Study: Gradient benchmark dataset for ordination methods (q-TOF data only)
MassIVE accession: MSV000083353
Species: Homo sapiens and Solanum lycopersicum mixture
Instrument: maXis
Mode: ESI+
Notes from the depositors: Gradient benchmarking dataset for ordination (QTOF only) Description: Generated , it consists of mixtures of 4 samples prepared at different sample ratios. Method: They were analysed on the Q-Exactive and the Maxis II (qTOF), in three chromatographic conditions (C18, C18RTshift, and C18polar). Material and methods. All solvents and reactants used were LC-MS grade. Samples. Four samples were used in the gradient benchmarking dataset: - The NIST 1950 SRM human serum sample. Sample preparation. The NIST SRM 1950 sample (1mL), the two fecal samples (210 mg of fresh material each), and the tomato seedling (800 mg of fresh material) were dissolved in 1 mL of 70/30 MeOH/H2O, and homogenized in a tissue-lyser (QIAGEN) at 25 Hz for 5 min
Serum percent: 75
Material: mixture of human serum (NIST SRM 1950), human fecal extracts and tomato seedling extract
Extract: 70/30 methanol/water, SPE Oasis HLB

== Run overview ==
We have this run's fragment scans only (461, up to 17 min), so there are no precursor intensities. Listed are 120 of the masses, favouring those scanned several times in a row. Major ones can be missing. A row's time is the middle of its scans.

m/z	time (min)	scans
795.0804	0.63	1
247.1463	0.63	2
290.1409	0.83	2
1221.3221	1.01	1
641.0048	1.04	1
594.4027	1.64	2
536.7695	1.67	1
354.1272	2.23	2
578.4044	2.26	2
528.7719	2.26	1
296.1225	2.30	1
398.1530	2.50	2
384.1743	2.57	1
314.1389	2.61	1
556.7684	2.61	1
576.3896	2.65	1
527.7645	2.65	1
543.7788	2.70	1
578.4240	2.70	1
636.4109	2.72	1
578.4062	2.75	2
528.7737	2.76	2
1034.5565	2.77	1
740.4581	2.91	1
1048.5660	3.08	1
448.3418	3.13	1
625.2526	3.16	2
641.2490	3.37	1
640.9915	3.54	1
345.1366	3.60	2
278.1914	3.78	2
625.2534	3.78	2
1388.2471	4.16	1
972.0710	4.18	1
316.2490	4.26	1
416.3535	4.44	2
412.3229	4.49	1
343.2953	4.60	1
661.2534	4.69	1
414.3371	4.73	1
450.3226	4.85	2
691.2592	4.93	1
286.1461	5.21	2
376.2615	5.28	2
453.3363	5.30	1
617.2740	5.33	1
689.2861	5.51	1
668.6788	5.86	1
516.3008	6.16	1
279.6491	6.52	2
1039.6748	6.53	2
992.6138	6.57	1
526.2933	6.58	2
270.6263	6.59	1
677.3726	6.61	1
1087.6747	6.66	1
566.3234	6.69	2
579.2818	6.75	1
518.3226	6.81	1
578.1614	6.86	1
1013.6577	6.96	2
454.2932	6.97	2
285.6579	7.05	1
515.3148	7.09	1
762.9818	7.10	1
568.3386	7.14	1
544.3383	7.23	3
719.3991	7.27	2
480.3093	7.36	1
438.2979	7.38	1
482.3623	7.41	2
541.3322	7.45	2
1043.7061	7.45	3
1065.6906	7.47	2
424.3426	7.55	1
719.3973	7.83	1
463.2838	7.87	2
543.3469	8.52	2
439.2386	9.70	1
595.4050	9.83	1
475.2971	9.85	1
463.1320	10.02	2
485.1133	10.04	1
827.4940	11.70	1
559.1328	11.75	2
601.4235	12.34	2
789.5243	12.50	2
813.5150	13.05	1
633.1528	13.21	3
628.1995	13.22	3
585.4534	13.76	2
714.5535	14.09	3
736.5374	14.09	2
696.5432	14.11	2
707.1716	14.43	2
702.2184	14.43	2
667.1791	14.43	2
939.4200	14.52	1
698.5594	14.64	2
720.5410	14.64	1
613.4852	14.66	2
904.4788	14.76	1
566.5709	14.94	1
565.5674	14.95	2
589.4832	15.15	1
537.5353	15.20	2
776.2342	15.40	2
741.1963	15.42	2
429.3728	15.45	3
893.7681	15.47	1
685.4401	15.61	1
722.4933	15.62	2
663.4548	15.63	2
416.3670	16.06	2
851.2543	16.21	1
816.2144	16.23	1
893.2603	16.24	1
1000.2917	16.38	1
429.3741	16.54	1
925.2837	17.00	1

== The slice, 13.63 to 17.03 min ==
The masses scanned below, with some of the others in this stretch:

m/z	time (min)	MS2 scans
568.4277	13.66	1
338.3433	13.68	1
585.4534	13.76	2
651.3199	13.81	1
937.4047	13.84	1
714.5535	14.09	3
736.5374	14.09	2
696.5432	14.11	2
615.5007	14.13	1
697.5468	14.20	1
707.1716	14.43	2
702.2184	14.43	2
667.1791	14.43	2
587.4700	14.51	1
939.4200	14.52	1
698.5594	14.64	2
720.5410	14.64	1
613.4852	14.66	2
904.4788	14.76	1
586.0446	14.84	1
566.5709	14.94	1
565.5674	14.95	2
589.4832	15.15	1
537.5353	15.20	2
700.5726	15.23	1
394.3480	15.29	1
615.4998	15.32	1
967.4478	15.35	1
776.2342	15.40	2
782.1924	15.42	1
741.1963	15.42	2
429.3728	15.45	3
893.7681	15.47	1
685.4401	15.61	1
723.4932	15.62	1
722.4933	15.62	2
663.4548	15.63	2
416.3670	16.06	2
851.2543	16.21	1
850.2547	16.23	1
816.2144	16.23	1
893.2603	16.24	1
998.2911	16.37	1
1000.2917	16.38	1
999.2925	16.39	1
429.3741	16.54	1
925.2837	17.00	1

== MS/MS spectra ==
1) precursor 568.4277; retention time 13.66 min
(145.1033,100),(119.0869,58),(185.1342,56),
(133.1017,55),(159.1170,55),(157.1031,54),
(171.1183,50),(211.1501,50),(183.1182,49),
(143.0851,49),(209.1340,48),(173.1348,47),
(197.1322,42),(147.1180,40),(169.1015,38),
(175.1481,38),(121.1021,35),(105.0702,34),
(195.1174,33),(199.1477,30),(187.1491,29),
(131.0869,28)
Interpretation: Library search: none. No confident formula. By mass alone: 171.1183 C13H15+, 157.1031 C12H13+, 147.1180 C11H15+, 145.1033 C11H13+, 131.0869 C10H11+, 121.1021 C9H13+, 119.0869 C9H11+.

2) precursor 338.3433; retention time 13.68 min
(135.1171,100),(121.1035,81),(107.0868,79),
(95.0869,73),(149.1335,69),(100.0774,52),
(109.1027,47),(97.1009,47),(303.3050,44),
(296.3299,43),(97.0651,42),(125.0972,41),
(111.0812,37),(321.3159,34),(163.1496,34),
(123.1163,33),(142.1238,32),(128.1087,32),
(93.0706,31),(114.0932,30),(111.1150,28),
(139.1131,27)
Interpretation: C22H44NO+; most likely C22H43NO as [M+H]+. No structure assigned. Estimated probability 0.97. Class: Fatty Acyls.
Peaks:
  321.3159: C22H41O+ loss of NH3
  303.3050: C22H39+ loss of H2O + NH3
  163.1496: C12H19+
  149.1335: C11H17+
  142.1238: C8H16NO+
  139.1131: C9H15O+
  135.1171: C10H15+
  128.1087: C7H14NO+
  125.0972: C8H13O+
  123.1163: C9H15+
  114.0932: C6H12NO+
  111.0812: C7H11O+
  109.1027: C8H13+
  107.0868: C8H11+
  100.0774: C5H10NO+
  97.1009: C7H13+
  97.0651: C6H9O+
  95.0869: C7H11+
  93.0706: C7H9+

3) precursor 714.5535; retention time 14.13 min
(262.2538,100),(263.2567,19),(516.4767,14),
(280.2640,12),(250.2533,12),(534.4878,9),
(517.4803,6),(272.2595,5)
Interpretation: C40H76NO9+; most likely C40H75NO9 as [M+H]+. No structure assigned. Estimated probability 0.99. Class: Sphingolipids.
Peaks:
  534.4878: C34H64NO3+
  280.2640: C18H34NO+
  272.2595: C16H34NO2+
  262.2538: C18H32N+
  250.2533: C17H32N+

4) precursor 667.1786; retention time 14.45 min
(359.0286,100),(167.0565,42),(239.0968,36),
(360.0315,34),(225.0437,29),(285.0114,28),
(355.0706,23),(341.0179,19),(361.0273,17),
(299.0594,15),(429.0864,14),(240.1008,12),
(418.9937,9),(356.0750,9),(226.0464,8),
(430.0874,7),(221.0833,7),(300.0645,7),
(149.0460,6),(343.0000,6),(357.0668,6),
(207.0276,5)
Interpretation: Likely siloxane background ion. Estimated probability 0.95.

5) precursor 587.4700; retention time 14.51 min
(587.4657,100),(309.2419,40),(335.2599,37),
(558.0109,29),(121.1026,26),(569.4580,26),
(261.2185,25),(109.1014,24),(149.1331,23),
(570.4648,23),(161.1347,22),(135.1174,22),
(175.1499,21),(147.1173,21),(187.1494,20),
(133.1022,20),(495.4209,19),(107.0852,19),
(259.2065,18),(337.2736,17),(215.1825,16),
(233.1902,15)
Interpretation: Best ion formula, uncertain: C37H63O5+.
Peaks:
  587.4657: C37H63O5+ (precursor)
  569.4580: C37H61O4+ loss of H2O
  495.4209: C34H55O2+ loss of C3H8O3
  337.2736: C21H37O3+
  335.2599: C21H35O3+
  309.2419: C19H33O3+
  259.2065: C18H27O+
  233.1902: C16H25O+
  215.1825: C16H23+
  187.1494: C14H19+
  175.1499: C13H19+
  161.1347: C12H17+
  149.1331: C11H17+
  147.1173: C11H15+
  135.1174: C10H15+
  133.1022: C10H13+
  121.1026: C9H13+
  109.1014: C8H13+
  107.0852: C8H11+

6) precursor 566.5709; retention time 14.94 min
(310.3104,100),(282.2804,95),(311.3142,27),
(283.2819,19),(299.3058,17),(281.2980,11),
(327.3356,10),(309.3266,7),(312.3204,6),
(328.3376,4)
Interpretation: [M+H]+ of C36H72N2O2; probably N-[2-(hexadecanoylamino)ethyl]octadecanamide, CCCCCCCCCCCCCCCCCC(=O)NCCNC(=O)CCCCCCCCCCCCCCC or a near isomer. Estimated probability 0.73. Class: Fatty Acyls. What was isolated is the M+1 isotope of that ion.

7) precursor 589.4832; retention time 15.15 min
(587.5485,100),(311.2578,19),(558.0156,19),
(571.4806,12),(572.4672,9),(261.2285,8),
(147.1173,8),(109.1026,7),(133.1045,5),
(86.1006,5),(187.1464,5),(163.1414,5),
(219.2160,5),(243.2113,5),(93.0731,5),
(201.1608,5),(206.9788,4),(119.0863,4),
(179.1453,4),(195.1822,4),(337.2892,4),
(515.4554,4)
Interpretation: Best ion formula, uncertain: C37H65O5+. Some main peaks are unassigned, so the spectrum may be mixed.

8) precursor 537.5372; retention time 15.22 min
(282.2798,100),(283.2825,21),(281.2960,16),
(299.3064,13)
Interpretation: [M+H]+ of C34H68N2O2; a weak lead is N-[2-(hexadecanoylamino)ethyl]hexadecanamide, CCCCCCCCCCCCCCCC(=O)NCCNC(=O)CCCCCCCCCCCCCCC or something close to it. Estimated probability 0.51. Class: Fatty Acyls.
Possible structures for C34H68N2O2 [M+H]+ (probability):
  N-[2-(hexadecanoylamino)ethyl]hexadecanamide, CCCCCCCCCCCCCCCC(=O)NCCNC(=O)CCCCCCCCCCCCCCC (0.50)
  not listed (0.50)
Peaks:
  299.3064: C18H39N2O+
  282.2798: C18H36NO+
  281.2960: C18H37N2+

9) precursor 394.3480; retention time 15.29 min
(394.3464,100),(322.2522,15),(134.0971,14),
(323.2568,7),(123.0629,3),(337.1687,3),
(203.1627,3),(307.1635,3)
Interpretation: Composition C28H44N+; not identified further. A better scan would help confirm this.

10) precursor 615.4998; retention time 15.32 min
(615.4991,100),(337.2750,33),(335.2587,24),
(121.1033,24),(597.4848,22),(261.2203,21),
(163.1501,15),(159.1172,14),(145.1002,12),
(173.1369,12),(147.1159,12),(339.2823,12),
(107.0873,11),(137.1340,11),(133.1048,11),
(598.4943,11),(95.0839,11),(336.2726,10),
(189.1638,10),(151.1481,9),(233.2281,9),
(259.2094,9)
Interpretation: Best ion formula, uncertain: C39H67O5+. Estimated probability 0.86.
Peaks:
  615.4991: C39H67O5+ (precursor)
  337.2750: C21H37O3+
  335.2587: C21H35O3+
  259.2094: C18H27O+
  233.2281: C17H29+
  189.1638: C14H21+
  163.1501: C12H19+
  159.1172: C12H15+
  151.1481: C11H19+
  137.1340: C10H17+
  121.1033: C9H13+
  107.0873: C8H11+

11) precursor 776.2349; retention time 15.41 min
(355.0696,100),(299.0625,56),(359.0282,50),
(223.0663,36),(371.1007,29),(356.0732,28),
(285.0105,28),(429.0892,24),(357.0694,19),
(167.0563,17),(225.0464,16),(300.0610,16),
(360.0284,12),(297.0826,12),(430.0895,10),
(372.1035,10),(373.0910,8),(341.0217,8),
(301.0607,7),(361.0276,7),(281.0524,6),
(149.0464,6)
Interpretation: Likely siloxane background ion. Estimated probability 0.95.

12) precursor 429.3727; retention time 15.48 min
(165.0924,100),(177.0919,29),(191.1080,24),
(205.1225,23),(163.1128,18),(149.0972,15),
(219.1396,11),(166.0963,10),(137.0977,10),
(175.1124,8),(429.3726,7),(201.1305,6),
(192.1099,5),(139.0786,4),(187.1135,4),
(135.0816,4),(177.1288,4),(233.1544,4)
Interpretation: C29H49O2+; most likely C29H48O2 as [M+H]+. No structure assigned. Estimated probability 0.72. Class: Prenol lipids.
Peaks:
  429.3726: C29H49O2+ (precursor)
  233.1544: C15H21O2+
  219.1396: C14H19O2+
  205.1225: C13H17O2+
  191.1080: C12H15O2+
  187.1135: C13H15O+
  177.1288: C12H17O+
  177.0919: C11H13O2+
  175.1124: C12H15O+
  165.0924: C10H13O2+
  163.1128: C11H15O+
  149.0972: C10H13O+
  137.0977: C9H13O+
  135.0816: C9H11O+

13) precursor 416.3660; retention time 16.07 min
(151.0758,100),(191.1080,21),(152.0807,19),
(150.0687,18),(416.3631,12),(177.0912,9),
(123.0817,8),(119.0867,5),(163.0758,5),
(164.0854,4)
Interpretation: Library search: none. Tentative formulas, best first: C26H46N3O+, score 0.08. By mass alone: 119.0867 C9H11+.

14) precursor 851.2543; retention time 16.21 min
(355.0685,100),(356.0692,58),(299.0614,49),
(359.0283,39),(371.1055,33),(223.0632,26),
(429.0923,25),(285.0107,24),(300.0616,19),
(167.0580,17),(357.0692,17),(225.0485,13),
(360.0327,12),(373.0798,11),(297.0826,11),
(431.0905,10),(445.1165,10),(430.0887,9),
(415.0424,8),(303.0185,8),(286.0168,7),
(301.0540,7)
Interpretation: Likely siloxane background ion. Estimated probability 0.95.

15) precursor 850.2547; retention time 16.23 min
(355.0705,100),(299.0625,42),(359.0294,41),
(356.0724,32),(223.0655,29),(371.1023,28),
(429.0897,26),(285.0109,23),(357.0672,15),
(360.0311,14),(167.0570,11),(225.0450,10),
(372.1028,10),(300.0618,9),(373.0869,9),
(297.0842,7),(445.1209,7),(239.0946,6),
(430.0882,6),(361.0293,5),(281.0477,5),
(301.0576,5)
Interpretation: Likely siloxane background ion. Estimated probability 0.95.

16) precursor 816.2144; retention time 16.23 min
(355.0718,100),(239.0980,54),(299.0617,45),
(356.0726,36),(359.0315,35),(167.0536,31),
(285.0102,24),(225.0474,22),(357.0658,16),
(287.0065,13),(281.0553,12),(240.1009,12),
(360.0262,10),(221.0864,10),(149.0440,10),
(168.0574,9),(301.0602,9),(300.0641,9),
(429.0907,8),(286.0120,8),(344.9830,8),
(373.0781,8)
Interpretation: Likely siloxane background ion. Estimated probability 0.95.

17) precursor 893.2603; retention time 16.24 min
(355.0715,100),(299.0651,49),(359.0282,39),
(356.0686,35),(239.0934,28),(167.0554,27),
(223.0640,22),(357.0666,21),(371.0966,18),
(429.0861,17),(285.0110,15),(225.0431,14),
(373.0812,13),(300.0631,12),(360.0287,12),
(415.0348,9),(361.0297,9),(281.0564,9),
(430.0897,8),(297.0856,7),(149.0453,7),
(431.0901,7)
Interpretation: Likely siloxane background ion. Estimated probability 0.95.

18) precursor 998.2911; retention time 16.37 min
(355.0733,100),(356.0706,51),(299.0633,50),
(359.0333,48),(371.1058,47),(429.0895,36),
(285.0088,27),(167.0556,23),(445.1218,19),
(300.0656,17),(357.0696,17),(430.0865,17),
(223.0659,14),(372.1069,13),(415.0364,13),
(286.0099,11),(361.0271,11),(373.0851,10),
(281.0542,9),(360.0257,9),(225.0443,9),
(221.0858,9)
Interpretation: Likely siloxane background ion. Estimated probability 0.95.

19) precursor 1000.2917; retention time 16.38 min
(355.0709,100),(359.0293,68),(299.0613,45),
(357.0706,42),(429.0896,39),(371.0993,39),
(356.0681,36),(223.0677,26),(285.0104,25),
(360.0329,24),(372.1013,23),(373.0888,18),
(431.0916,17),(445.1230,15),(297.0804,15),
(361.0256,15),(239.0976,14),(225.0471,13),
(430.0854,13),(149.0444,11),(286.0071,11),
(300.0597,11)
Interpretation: Likely siloxane background ion. Estimated probability 0.95.

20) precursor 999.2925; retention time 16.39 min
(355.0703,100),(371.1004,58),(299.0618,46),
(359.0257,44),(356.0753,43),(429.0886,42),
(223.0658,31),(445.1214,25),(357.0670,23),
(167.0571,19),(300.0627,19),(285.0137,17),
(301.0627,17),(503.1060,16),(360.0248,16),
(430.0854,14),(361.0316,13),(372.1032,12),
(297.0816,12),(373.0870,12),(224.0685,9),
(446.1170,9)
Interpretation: Likely siloxane background ion. Estimated probability 0.95.

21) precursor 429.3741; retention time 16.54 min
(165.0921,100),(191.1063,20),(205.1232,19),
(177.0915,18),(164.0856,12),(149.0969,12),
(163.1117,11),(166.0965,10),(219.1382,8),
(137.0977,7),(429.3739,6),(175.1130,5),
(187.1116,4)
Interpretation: C29H49O2+; most likely C29H48O2 as [M+H]+. No structure assigned. Estimated probability 0.74. Class: Prenol lipids.
Peaks:
  429.3739: C29H49O2+ (precursor)
  219.1382: C14H19O2+
  205.1232: C13H17O2+
  191.1063: C12H15O2+
  187.1116: C13H15O+
  177.0915: C11H13O2+
  175.1130: C12H15O+
  165.0921: C10H13O2+
  163.1117: C11H15O+
  149.0969: C10H13O+
  137.0977: C9H13O+

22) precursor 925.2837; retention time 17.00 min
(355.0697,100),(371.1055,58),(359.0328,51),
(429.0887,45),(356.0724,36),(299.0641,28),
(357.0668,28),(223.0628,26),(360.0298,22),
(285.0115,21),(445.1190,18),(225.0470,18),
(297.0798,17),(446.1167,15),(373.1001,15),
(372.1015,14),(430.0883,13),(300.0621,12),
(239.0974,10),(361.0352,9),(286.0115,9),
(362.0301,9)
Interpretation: Likely siloxane background ion. Estimated probability 0.95.

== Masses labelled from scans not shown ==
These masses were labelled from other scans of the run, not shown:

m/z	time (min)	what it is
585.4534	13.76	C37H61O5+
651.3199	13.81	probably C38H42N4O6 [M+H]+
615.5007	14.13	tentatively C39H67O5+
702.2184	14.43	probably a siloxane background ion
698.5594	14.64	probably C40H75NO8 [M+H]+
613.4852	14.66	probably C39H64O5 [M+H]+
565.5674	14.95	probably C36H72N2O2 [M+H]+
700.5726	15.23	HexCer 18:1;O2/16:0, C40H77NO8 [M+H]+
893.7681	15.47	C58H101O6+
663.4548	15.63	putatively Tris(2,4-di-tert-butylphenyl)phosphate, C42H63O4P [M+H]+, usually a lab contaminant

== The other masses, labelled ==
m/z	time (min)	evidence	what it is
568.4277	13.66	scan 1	no label
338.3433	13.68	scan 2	probably C22H43NO [M+H]+
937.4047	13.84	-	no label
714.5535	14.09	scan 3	probably C40H75NO9 [M+H]+
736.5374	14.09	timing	probably [M+Na]+ of the molecule that gives 714.5535 (C40H75NO9)
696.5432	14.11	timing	probably [M+H-H2O]+ of the molecule that gives 714.5535 (C40H75NO9)
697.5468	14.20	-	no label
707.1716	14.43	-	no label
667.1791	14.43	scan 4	probably a siloxane background ion
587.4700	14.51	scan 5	tentatively C37H63O5+
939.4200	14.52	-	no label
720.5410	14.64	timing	probably [M+Na]+ of the molecule that gives 698.5594 (C40H75NO8)
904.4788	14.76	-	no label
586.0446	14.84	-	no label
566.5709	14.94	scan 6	perhaps an isotope peak of C36H73N2O2+
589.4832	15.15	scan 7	tentatively C37H65O5+ (the spectrum may be mixed)
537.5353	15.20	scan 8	tentatively N-[2-(hexadecanoylamino)ethyl]hexadecanamide or an isomer, C34H68N2O2 [M+H]+, usually a lab contaminant
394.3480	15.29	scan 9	probably C28H44N+
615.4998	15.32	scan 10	tentatively C39H67O5+
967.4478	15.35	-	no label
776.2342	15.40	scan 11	probably a siloxane background ion
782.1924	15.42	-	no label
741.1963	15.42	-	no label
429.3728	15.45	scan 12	probably C29H48O2 [M+H]+
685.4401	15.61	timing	probably [M+Na]+ of the molecule that gives 663.4548 (putatively Tris(2,4-di-tert-butylphenyl)phosphate), usually a lab contaminant
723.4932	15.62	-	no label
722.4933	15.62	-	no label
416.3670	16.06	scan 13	no label
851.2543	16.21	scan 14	probably a siloxane background ion
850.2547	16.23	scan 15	probably a siloxane background ion
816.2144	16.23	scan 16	probably a siloxane background ion
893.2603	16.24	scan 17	probably a siloxane background ion
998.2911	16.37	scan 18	probably a siloxane background ion
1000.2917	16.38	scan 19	probably a siloxane background ion
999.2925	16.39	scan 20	probably a siloxane background ion
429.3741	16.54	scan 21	probably C29H48O2 [M+H]+
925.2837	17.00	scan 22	probably a siloxane background ion

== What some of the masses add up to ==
- At 14.09 min, 3 masses probably come from one molecule, C40H75NO9: 714.5535 [M+H]+, 736.5374 [M+Na]+ and 696.5432 [M+H-H2O]+.
- At 14.64 min, 2 masses probably come from one molecule, C40H75NO8: 698.5594 [M+H]+ and 720.5410 [M+Na]+.
- At 15.63 min, 2 masses probably come from one molecule, putatively Tris(2,4-di-tert-butylphenyl)phosphate (C42H63O4P), usually a lab contaminant: 663.4548 [M+H]+ and 685.4401 [M+Na]+.